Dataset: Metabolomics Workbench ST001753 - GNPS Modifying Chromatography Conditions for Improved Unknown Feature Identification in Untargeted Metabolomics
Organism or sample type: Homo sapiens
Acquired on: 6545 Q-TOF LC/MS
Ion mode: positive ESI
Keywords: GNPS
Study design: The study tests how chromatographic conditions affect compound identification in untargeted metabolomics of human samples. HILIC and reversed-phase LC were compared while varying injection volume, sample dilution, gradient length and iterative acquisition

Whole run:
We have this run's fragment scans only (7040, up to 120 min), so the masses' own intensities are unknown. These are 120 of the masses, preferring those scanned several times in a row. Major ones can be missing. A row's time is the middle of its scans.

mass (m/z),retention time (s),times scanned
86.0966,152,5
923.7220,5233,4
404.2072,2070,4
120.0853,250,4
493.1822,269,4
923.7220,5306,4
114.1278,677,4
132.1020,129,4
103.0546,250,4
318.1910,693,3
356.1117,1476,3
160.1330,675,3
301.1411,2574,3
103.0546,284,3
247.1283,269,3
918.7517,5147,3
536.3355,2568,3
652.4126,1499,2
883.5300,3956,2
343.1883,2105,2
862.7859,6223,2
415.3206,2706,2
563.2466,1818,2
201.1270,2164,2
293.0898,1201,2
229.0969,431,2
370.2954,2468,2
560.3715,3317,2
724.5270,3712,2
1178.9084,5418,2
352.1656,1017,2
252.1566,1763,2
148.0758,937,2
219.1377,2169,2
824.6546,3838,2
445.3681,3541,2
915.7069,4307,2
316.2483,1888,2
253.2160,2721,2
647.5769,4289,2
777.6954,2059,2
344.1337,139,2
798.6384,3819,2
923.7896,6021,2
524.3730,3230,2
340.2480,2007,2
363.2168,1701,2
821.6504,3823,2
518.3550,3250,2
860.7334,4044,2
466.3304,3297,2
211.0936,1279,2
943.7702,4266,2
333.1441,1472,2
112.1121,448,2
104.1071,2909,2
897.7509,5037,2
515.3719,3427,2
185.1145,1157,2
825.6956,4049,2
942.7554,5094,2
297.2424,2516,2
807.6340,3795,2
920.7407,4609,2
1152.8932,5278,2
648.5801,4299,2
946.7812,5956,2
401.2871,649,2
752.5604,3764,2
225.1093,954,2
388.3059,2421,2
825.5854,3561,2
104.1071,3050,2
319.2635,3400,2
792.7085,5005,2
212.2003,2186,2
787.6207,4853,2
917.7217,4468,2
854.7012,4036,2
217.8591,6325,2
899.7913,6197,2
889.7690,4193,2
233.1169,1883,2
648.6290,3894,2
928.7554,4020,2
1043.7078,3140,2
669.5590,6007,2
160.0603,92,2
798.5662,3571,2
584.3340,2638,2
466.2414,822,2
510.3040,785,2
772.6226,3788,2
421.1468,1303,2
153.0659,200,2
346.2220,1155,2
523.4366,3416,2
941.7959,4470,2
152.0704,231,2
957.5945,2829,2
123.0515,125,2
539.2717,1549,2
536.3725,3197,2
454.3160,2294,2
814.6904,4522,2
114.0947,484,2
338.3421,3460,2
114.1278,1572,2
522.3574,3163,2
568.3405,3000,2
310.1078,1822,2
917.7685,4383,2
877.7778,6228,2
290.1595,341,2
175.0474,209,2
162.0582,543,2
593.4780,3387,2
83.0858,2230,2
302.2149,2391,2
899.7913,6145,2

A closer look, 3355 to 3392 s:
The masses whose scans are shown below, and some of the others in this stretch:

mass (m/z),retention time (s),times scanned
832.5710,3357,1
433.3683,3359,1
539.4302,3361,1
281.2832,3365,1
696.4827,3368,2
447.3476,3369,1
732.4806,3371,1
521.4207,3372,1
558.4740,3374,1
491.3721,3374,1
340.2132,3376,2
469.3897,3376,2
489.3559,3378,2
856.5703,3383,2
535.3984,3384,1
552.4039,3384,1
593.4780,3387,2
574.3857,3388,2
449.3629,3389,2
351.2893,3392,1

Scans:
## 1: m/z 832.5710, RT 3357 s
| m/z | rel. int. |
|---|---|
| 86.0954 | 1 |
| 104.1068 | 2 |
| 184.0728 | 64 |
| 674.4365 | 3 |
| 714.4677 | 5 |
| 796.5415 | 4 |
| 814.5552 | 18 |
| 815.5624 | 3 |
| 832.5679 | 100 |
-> C44H83NO11P+; most likely C44H82NO11P as [M+H]+. No structure assigned. Likely class: Glycerophospholipids.
Peak formulas, by exact mass: 184.0728: C5H15NO4P+; 674.4365: C35H65NO9P+; 714.4677: C38H69NO9P+; 814.5552: C44H81NO10P+ (loss of H2O); 832.5679: precursor
Ranked candidates for C44H82NO11P [M+H]+: p-isopgf2-pc, CCCCCCCCCCCCCCCC(=O)OCC(COP(=O)([O-])OCC[N+](C)(C)C)OC(=O)CCCC=CCC1C(O)CC(O)C1C=CC(O)CCCCC, p=16%; CCCCCCCCCCCCCCCC(=O)OC(COC(=O)CCCC=CCC1C(O)CC(O)C1C=CC(O)CCCCC)COP(=O)([O-])OCC[N+](C)(C)C, p=10%; other, p=74%

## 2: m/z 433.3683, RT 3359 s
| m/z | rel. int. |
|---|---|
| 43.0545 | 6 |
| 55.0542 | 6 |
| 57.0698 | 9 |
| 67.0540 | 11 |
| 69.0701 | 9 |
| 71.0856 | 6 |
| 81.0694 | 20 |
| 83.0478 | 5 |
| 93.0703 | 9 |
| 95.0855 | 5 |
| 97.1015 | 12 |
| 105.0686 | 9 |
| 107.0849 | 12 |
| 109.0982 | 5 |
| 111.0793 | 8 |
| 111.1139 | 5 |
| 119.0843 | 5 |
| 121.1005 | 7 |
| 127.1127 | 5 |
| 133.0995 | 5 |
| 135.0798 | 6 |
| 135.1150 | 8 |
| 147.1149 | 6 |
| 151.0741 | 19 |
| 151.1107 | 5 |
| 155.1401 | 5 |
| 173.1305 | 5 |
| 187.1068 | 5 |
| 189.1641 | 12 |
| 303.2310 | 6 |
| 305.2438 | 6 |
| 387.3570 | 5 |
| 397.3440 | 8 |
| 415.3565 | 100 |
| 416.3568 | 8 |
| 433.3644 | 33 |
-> Composition C28H49O3+; not identified further.
Peak formulas, by exact mass: 43.0545: C3H7+; 55.0542: C4H7+; 57.0698: C4H9+; 67.0540: C5H7+; 69.0701: C5H9+; 71.0856: C5H11+; 81.0694: C6H9+; 93.0703: C7H9+; 95.0855: C7H11+; 97.1015: C7H13+; 107.0849: C8H11+; 111.0793: C7H11O+; 119.0843: C9H11+; 121.1005: C9H13+; 135.0798: C9H11O+; 151.0741: C9H11O2+; 151.1107: C10H15O+; 189.1641: C14H21+; 303.2310: C20H31O2+; 397.3440: C28H45O+ (loss of 2 H2O); 415.3565: C28H47O2+ (loss of H2O); 433.3644: precursor

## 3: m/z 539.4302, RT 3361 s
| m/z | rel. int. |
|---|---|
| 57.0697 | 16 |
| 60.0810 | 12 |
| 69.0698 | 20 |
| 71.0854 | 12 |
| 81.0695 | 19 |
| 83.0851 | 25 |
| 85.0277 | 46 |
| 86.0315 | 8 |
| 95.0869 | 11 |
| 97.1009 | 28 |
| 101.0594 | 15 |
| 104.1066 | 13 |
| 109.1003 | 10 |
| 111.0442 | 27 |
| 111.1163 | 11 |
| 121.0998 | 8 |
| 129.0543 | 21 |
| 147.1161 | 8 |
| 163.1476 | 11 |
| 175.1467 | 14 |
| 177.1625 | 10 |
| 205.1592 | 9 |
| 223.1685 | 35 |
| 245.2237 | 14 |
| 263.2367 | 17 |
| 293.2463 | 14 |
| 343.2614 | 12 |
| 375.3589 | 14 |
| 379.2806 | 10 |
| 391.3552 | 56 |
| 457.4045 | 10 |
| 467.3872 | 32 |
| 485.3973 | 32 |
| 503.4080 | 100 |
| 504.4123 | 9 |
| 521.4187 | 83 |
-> Ion formula probably C32H59O6+.
Peak formulas, by exact mass: 57.0697: C4H9+; 69.0698: C5H9+; 71.0854: C5H11+; 81.0695: C6H9+; 83.0851: C6H11+; 85.0277: C4H5O2+; 97.1009: C7H13+; 101.0594: C5H9O2+; 109.1003: C8H13+; 111.0442: C6H7O2+; 111.1163: C8H15+; 129.0543: C6H9O3+; 147.1161: C11H15+; 163.1476: C12H19+; 177.1625: C13H21+; 205.1592: C14H21O+; 223.1685: C14H23O2+; 263.2367: C18H31O+; 293.2463: C19H33O2+; 391.3552: C26H47O2+; 457.4045: C31H53O2+; 467.3872: C32H51O2+; 485.3973: C32H53O3+ (loss of 3 H2O); 503.4080: C32H55O4+ (loss of 2 H2O); 521.4187: C32H57O5+ (loss of H2O)

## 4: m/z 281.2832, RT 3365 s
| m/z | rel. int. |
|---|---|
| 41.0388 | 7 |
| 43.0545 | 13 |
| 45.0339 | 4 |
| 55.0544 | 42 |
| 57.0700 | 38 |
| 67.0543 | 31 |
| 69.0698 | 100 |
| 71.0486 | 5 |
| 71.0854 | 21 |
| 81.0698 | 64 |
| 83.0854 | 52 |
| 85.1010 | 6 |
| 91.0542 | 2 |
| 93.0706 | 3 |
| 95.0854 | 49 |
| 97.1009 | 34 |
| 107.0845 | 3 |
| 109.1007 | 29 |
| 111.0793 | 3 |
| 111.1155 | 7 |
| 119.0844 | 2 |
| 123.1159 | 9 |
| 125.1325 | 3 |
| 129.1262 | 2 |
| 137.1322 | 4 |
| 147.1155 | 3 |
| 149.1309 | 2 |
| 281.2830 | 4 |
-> Composition C19H37O+; not identified further.
Peak formulas, by exact mass: 41.0388: C3H5+; 43.0545: C3H7+; 55.0544: C4H7+; 57.0700: C4H9+; 67.0543: C5H7+; 69.0698: C5H9+; 71.0486: C4H7O+; 71.0854: C5H11+; 81.0698: C6H9+; 83.0854: C6H11+; 85.1010: C6H13+; 95.0854: C7H11+; 97.1009: C7H13+; 109.1007: C8H13+; 123.1159: C9H15+; 281.2830: precursor

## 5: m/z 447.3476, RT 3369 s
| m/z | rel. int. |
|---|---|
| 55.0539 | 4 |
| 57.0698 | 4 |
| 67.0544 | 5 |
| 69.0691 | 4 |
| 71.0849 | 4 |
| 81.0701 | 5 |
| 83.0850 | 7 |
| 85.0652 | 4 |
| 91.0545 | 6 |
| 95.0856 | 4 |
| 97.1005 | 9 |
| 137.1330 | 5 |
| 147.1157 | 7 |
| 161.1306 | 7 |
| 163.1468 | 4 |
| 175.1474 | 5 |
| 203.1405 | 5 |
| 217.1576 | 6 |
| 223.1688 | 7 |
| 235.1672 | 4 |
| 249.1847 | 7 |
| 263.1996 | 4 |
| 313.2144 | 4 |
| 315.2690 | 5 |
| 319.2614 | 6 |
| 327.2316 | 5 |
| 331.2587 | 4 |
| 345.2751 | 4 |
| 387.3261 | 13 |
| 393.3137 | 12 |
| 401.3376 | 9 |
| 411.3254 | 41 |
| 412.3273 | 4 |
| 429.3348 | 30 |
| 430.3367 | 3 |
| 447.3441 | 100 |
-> Composition C28H47O4+; not identified further.
Peak formulas, by exact mass: 55.0539: C4H7+; 57.0698: C4H9+; 67.0544: C5H7+; 69.0691: C5H9+; 71.0849: C5H11+; 81.0701: C6H9+; 83.0850: C6H11+; 85.0652: C5H9O+; 91.0545: C7H7+; 95.0856: C7H11+; 97.1005: C7H13+; 137.1330: C10H17+; 147.1157: C11H15+; 163.1468: C12H19+; 175.1474: C13H19+; 217.1576: C15H21O+; 223.1688: C14H23O2+; 249.1847: C16H25O2+; 263.1996: C17H27O2+; 315.2690: C22H35O+; 319.2614: C21H35O2+; 387.3261: C26H43O2+ (loss of C2H4O2); 393.3137: C28H41O+ (loss of 3 H2O); 411.3254: C28H43O2+ (loss of 2 H2O); 429.3348: C28H45O3+ (loss of H2O); 447.3441: precursor

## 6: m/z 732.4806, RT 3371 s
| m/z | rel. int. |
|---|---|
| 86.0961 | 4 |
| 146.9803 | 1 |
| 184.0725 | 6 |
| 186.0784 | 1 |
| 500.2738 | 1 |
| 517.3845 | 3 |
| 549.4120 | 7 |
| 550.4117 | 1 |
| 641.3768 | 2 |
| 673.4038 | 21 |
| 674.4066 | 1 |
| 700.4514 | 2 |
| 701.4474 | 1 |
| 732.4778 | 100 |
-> Losses from the precursor: C3H9N to 673.4038. Fragments with one fitting formula: 86.0961 C5H12N+.

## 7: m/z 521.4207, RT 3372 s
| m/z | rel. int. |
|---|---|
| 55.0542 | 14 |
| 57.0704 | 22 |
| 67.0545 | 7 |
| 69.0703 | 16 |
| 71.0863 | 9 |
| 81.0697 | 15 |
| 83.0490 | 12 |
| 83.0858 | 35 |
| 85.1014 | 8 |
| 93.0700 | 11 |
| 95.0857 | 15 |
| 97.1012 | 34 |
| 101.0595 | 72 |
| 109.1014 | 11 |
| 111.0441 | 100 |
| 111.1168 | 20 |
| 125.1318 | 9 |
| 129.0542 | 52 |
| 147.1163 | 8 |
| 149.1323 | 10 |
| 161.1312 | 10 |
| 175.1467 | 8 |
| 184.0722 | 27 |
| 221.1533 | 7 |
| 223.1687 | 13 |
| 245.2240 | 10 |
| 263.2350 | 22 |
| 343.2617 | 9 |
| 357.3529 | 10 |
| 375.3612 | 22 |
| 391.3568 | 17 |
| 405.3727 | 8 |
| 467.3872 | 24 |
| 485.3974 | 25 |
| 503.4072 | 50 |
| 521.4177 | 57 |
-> Ion formula probably C32H57O5+. This scan alone may not settle the call.
Peak formulas, by exact mass: 55.0542: C4H7+; 57.0704: C4H9+; 67.0545: C5H7+; 69.0703: C5H9+; 71.0863: C5H11+; 81.0697: C6H9+; 83.0490: C5H7O+; 83.0858: C6H11+; 85.1014: C6H13+; 93.0700: C7H9+; 95.0857: C7H11+; 97.1012: C7H13+; 101.0595: C5H9O2+; 109.1014: C8H13+; 111.0441: C6H7O2+; 111.1168: C8H15+; 125.1318: C9H17+; 129.0542: C6H9O3+; 147.1163: C11H15+; 149.1323: C11H17+; 161.1312: C12H17+; 221.1533: C14H21O2+; 223.1687: C14H23O2+; 375.3612: C26H47O+; 391.3568: C26H47O2+; 405.3727: C27H49O2+; 467.3872: C32H51O2+ (loss of 3 H2O); 485.3974: C32H53O3+ (loss of 2 H2O); 503.4072: C32H55O4+ (loss of H2O); 521.4177: precursor

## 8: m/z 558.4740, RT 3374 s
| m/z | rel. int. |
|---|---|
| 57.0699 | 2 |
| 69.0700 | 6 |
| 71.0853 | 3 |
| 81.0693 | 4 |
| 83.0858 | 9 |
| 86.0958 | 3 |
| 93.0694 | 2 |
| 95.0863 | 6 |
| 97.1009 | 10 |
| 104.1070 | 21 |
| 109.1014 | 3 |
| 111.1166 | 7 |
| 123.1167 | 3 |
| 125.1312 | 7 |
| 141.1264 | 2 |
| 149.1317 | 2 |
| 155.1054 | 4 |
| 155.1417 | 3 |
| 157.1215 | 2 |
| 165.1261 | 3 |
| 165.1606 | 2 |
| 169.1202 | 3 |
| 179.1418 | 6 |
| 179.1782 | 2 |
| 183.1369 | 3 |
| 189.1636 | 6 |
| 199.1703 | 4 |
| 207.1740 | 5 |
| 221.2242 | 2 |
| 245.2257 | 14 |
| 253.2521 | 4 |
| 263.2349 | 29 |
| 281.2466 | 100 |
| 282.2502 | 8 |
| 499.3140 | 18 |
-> Ion formula probably C32H64NO6+.
Peak formulas, by exact mass: 69.0700: C5H9+; 83.0858: C6H11+; 95.0863: C7H11+; 97.1009: C7H13+; 111.1166: C8H15+; 125.1312: C9H17+; 179.1418: C12H19O+; 189.1636: C14H21+; 207.1740: C14H23O+; 245.2257: C18H29+; 253.2521: C17H33O+; 281.2466: C18H33O2+

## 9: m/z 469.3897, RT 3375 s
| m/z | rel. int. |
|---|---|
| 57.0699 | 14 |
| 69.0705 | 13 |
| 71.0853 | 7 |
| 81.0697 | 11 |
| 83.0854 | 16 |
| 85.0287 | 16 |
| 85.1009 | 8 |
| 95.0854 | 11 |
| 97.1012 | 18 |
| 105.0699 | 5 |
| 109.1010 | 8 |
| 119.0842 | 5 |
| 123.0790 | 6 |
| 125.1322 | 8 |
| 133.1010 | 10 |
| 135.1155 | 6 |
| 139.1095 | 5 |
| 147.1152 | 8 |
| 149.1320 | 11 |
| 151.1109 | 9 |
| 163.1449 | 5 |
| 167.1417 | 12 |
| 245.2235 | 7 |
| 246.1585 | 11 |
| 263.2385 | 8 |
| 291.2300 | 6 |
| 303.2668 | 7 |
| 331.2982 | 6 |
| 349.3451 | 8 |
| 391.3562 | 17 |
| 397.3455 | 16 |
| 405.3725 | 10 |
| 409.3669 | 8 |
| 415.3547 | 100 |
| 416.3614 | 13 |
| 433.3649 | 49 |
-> Candidate ion formulas, none certain: C28H53O5+, score 0.61. Top candidate: [M+H]+ of C28H52O5. Assuming C28H53O5+: fragments: 433.3649 C28H49O3+, 415.3547 C28H47O2+, 409.3669 C26H49O3+, 405.3725 C27H49O2+, 397.3455 C28H45O+, 391.3562 C26H47O2+, 349.3451 C24H45O+, 167.1417 C11H19O+, 151.1109 C10H15O+, 149.1320 C11H17+, 133.1010 C10H13+, 125.1322 C9H17+, 109.1010 C8H13+, 105.0699 C8H9+, 97.1012 C7H13+, 95.0854 C7H11+, 85.1009 C6H13+, 85.0287 C4H5O2+, 83.0854 C6H11+, 81.0697 C6H9+, 71.0853 C5H11+, 69.0705 C5H9+, 57.0699 C4H9+.

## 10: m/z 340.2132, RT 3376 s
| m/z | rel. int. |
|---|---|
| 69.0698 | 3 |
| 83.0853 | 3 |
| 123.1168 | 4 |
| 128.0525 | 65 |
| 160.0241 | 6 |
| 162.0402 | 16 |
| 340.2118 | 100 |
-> Candidate ion formulas, none certain: C19H34NS2+, score 0.58. Top candidate: [M+H]+ of C19H33NS2. Assuming C19H34NS2+: peaks explained: 162.0402 C6H12NS2+, 160.0241 C6H10NS2+, 128.0525 C6H10NS+, 123.1168 C9H15+, 83.0853 C6H11+, 69.0698 C5H9+.

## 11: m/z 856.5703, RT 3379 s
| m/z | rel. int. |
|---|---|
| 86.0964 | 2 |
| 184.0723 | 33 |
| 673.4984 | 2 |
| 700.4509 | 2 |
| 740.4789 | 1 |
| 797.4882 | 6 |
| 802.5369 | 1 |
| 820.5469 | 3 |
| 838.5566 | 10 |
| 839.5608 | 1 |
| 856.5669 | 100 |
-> Ion formula probably C46H83NO11P+.
Peak formulas, by exact mass: 86.0964: C5H12N+; 184.0723: C5H15NO4P+; 673.4984: C34H74O10P+; 700.4509: C37H67NO9P+; 820.5469: C46H79NO9P+ (loss of 2 H2O); 838.5566: C46H81NO10P+ (loss of H2O); 856.5669: precursor

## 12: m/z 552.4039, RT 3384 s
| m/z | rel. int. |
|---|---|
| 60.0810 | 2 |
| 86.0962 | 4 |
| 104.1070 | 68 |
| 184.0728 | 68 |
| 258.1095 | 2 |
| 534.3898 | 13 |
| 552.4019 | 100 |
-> LPC 20:0, C28H58NO7P, [M+H]+; lysophosphatidylcholine by its class-specific fragments.
Peak formulas, by exact mass: 86.0962: C5H12N+; 104.1070: C5H14NO+; 184.0728: C5H15NO4P+; 534.3898: C28H57NO6P+ (loss of H2O); 552.4019: precursor

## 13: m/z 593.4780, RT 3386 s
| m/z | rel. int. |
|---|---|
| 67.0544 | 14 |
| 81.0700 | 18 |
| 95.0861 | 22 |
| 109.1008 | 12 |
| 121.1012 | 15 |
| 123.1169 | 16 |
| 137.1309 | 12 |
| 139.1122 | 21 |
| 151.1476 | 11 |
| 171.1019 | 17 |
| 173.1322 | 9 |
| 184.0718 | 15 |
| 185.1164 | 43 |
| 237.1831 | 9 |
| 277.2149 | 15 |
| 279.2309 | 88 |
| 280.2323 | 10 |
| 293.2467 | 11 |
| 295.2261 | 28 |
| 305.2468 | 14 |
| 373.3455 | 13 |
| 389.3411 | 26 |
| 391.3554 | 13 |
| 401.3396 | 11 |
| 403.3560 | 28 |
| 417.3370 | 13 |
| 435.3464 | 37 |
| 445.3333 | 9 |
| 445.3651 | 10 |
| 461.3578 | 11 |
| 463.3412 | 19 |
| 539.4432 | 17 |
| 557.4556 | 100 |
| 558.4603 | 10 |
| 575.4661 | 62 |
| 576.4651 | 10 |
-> Ion formula probably C36H65O6+.
Peak formulas, by exact mass: 67.0544: C5H7+; 81.0700: C6H9+; 95.0861: C7H11+; 109.1008: C8H13+; 121.1012: C9H13+; 123.1169: C9H15+; 139.1122: C9H15O+; 151.1476: C11H19+; 171.1019: C9H15O3+; 173.1322: C13H17+; 185.1164: C10H17O3+; 277.2149: C18H29O2+; 279.2309: C18H31O2+; 293.2467: C19H33O2+; 295.2261: C18H31O3+; 305.2468: C20H33O2+; 373.3455: C26H45O+; 389.3411: C26H45O2+; 391.3554: C26H47O2+; 401.3396: C27H45O2+; 403.3560: C27H47O2+; 417.3370: C27H45O3+; 435.3464: C27H47O4+; 445.3651: C29H49O3+; 463.3412: C28H47O5+; 539.4432: C36H59O3+ (loss of 3 H2O); 557.4556: C36H61O4+ (loss of 2 H2O); 575.4661: C36H63O5+ (loss of H2O)

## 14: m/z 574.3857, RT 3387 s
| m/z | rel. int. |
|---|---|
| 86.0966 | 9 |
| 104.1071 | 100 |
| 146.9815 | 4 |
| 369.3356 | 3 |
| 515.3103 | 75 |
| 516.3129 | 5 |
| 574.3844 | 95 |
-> Elutes with scan 12, and the two masses fit one molecule, C28H58NO7P, as [M+H]+ there and [M+Na]+ here. So this ion is probably C28H58NNaO7P+.
Peak formulas, by exact mass: 86.0966: C5H12N+; 104.1071: C5H14NO+; 146.9815: C2H5NaO4P+; 515.3103: C25H49NaO7P+ (loss of C3H9N); 574.3844: precursor

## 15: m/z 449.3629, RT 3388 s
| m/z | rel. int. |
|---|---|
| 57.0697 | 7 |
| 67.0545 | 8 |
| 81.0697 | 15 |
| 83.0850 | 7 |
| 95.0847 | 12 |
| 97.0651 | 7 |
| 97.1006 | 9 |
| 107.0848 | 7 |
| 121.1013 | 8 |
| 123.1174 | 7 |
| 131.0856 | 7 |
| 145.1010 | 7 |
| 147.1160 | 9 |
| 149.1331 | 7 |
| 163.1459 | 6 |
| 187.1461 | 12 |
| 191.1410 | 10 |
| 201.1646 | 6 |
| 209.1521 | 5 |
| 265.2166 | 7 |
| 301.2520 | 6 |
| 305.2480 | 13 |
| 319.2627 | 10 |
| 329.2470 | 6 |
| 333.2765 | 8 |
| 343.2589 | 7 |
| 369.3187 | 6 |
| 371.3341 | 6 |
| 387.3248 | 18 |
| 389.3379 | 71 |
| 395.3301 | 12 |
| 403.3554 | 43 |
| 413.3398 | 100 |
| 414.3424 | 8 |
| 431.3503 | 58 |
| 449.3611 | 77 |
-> Composition C28H49O4+; not identified further. This scan alone may not settle the call.
Peak formulas, by exact mass: 57.0697: C4H9+; 67.0545: C5H7+; 81.0697: C6H9+; 83.0850: C6H11+; 95.0847: C7H11+; 97.0651: C6H9O+; 97.1006: C7H13+; 107.0848: C8H11+; 121.1013: C9H13+; 123.1174: C9H15+; 131.0856: C10H11+; 145.1010: C11H13+; 147.1160: C11H15+; 149.1331: C11H17+; 265.2166: C17H29O2+; 301.2520: C21H33O+; 305.2480: C20H33O2+; 319.2627: C21H35O2+; 333.2765: C22H37O2+; 387.3248: C26H43O2+ (loss of C2H6O2); 395.3301: C28H43O+ (loss of 3 H2O); 403.3554: C27H47O2+ (loss of CH2O2); 413.3398: C28H45O2+ (loss of 2 H2O); 431.3503: C28H47O3+ (loss of H2O); 449.3611: precursor
Ranked candidates for C28H48O4 [M+H]+: Typhasterol, CC(C)C(C)C(O)C(O)C(C)C1CCC2C3CC(=O)C4CC(O)CCC4(C)C3CCC12C, p=22%; CC(C)CCCC(C)C1CCC2C3CC(=O)C4(O)CC(CO)CC(O)C4(C)C3CCC12C, p=8%; CC(CCC(C)C(C)(C)O)C1CCC2C3CC(=O)C4(O)CC(O)CCC4(C)C3CCC12C, p=7%; CC(C)C(C)CC(O)C(C)C1CCC2C3CC(=O)C4CC(O)C(O)CC4(C)C3CCC12C, p=4%; other, p=59%

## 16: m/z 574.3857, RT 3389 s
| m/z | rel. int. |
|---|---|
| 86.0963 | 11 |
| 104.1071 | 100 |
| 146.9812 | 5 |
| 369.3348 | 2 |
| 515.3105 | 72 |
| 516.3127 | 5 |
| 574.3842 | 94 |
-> Comes out with scan 12, and the two masses fit one molecule, C28H58NO7P, as [M+H]+ there and [M+Na]+ here. The ion is then C28H58NNaO7P+.
Peak formulas, by exact mass: 86.0963: C5H12N+; 104.1071: C5H14NO+; 146.9812: C2H5NaO4P+; 515.3105: C25H49NaO7P+ (loss of C3H9N); 574.3842: precursor

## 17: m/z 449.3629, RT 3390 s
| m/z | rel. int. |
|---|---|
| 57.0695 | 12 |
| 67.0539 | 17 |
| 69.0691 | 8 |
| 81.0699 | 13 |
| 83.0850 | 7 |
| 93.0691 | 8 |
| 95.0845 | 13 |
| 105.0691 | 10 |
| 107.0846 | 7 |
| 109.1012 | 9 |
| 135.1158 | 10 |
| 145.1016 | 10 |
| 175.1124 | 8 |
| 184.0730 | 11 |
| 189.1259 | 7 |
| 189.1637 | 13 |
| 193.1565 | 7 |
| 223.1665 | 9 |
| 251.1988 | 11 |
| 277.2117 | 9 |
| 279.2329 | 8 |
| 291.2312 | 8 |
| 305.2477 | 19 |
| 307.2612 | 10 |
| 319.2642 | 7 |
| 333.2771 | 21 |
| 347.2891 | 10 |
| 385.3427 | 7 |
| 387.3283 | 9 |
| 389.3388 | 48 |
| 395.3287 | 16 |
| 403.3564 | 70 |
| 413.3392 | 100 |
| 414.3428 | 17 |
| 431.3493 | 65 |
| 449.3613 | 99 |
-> Ion formula probably C28H49O4+.
Peak formulas, by exact mass: 57.0695: C4H9+; 67.0539: C5H7+; 69.0691: C5H9+; 81.0699: C6H9+; 83.0850: C6H11+; 93.0691: C7H9+; 95.0845: C7H11+; 105.0691: C8H9+; 107.0846: C8H11+; 109.1012: C8H13+; 135.1158: C10H15+; 145.1016: C11H13+; 189.1637: C14H21+; 251.1988: C16H27O2+; 291.2312: C19H31O2+; 305.2477: C20H33O2+; 307.2612: C20H35O2+; 333.2771: C22H37O2+; 389.3388: C26H45O2+ (loss of C2H4O2); 395.3287: C28H43O+ (loss of 3 H2O); 403.3564: C27H47O2+ (loss of CH2O2); 413.3392: C28H45O2+ (loss of 2 H2O); 431.3493: C28H47O3+ (loss of H2O); 449.3613: precursor

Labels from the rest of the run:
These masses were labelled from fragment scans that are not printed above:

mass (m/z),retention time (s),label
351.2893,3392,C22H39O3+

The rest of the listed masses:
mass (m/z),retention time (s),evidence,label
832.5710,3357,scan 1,probably C44H82NO11P [M+H]+
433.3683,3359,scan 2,C28H49O3+
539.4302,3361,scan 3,tentatively C32H59O6+
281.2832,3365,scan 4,C19H37O+
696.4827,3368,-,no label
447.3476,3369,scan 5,C28H47O4+
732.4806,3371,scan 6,no label
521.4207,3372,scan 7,tentatively C32H57O5+
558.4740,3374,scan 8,tentatively C32H64NO6+
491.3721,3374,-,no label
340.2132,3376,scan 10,no label
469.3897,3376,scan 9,no label
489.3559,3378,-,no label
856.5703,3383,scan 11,tentatively C46H83NO11P+
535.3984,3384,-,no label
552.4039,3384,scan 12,"LPC 20:0, C28H58NO7P [M+H]+"
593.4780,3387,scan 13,tentatively C36H65O6+
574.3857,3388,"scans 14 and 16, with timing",probably [M+Na]+ of the molecule that gives 552.4039 (LPC 20:0)
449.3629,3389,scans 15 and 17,probably C28H49O4+

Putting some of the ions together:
- At 3384 s, 2 masses probably come from one molecule, LPC 20:0 (C28H58NO7P): 552.4039 [M+H]+ and 574.3857 [M+Na]+.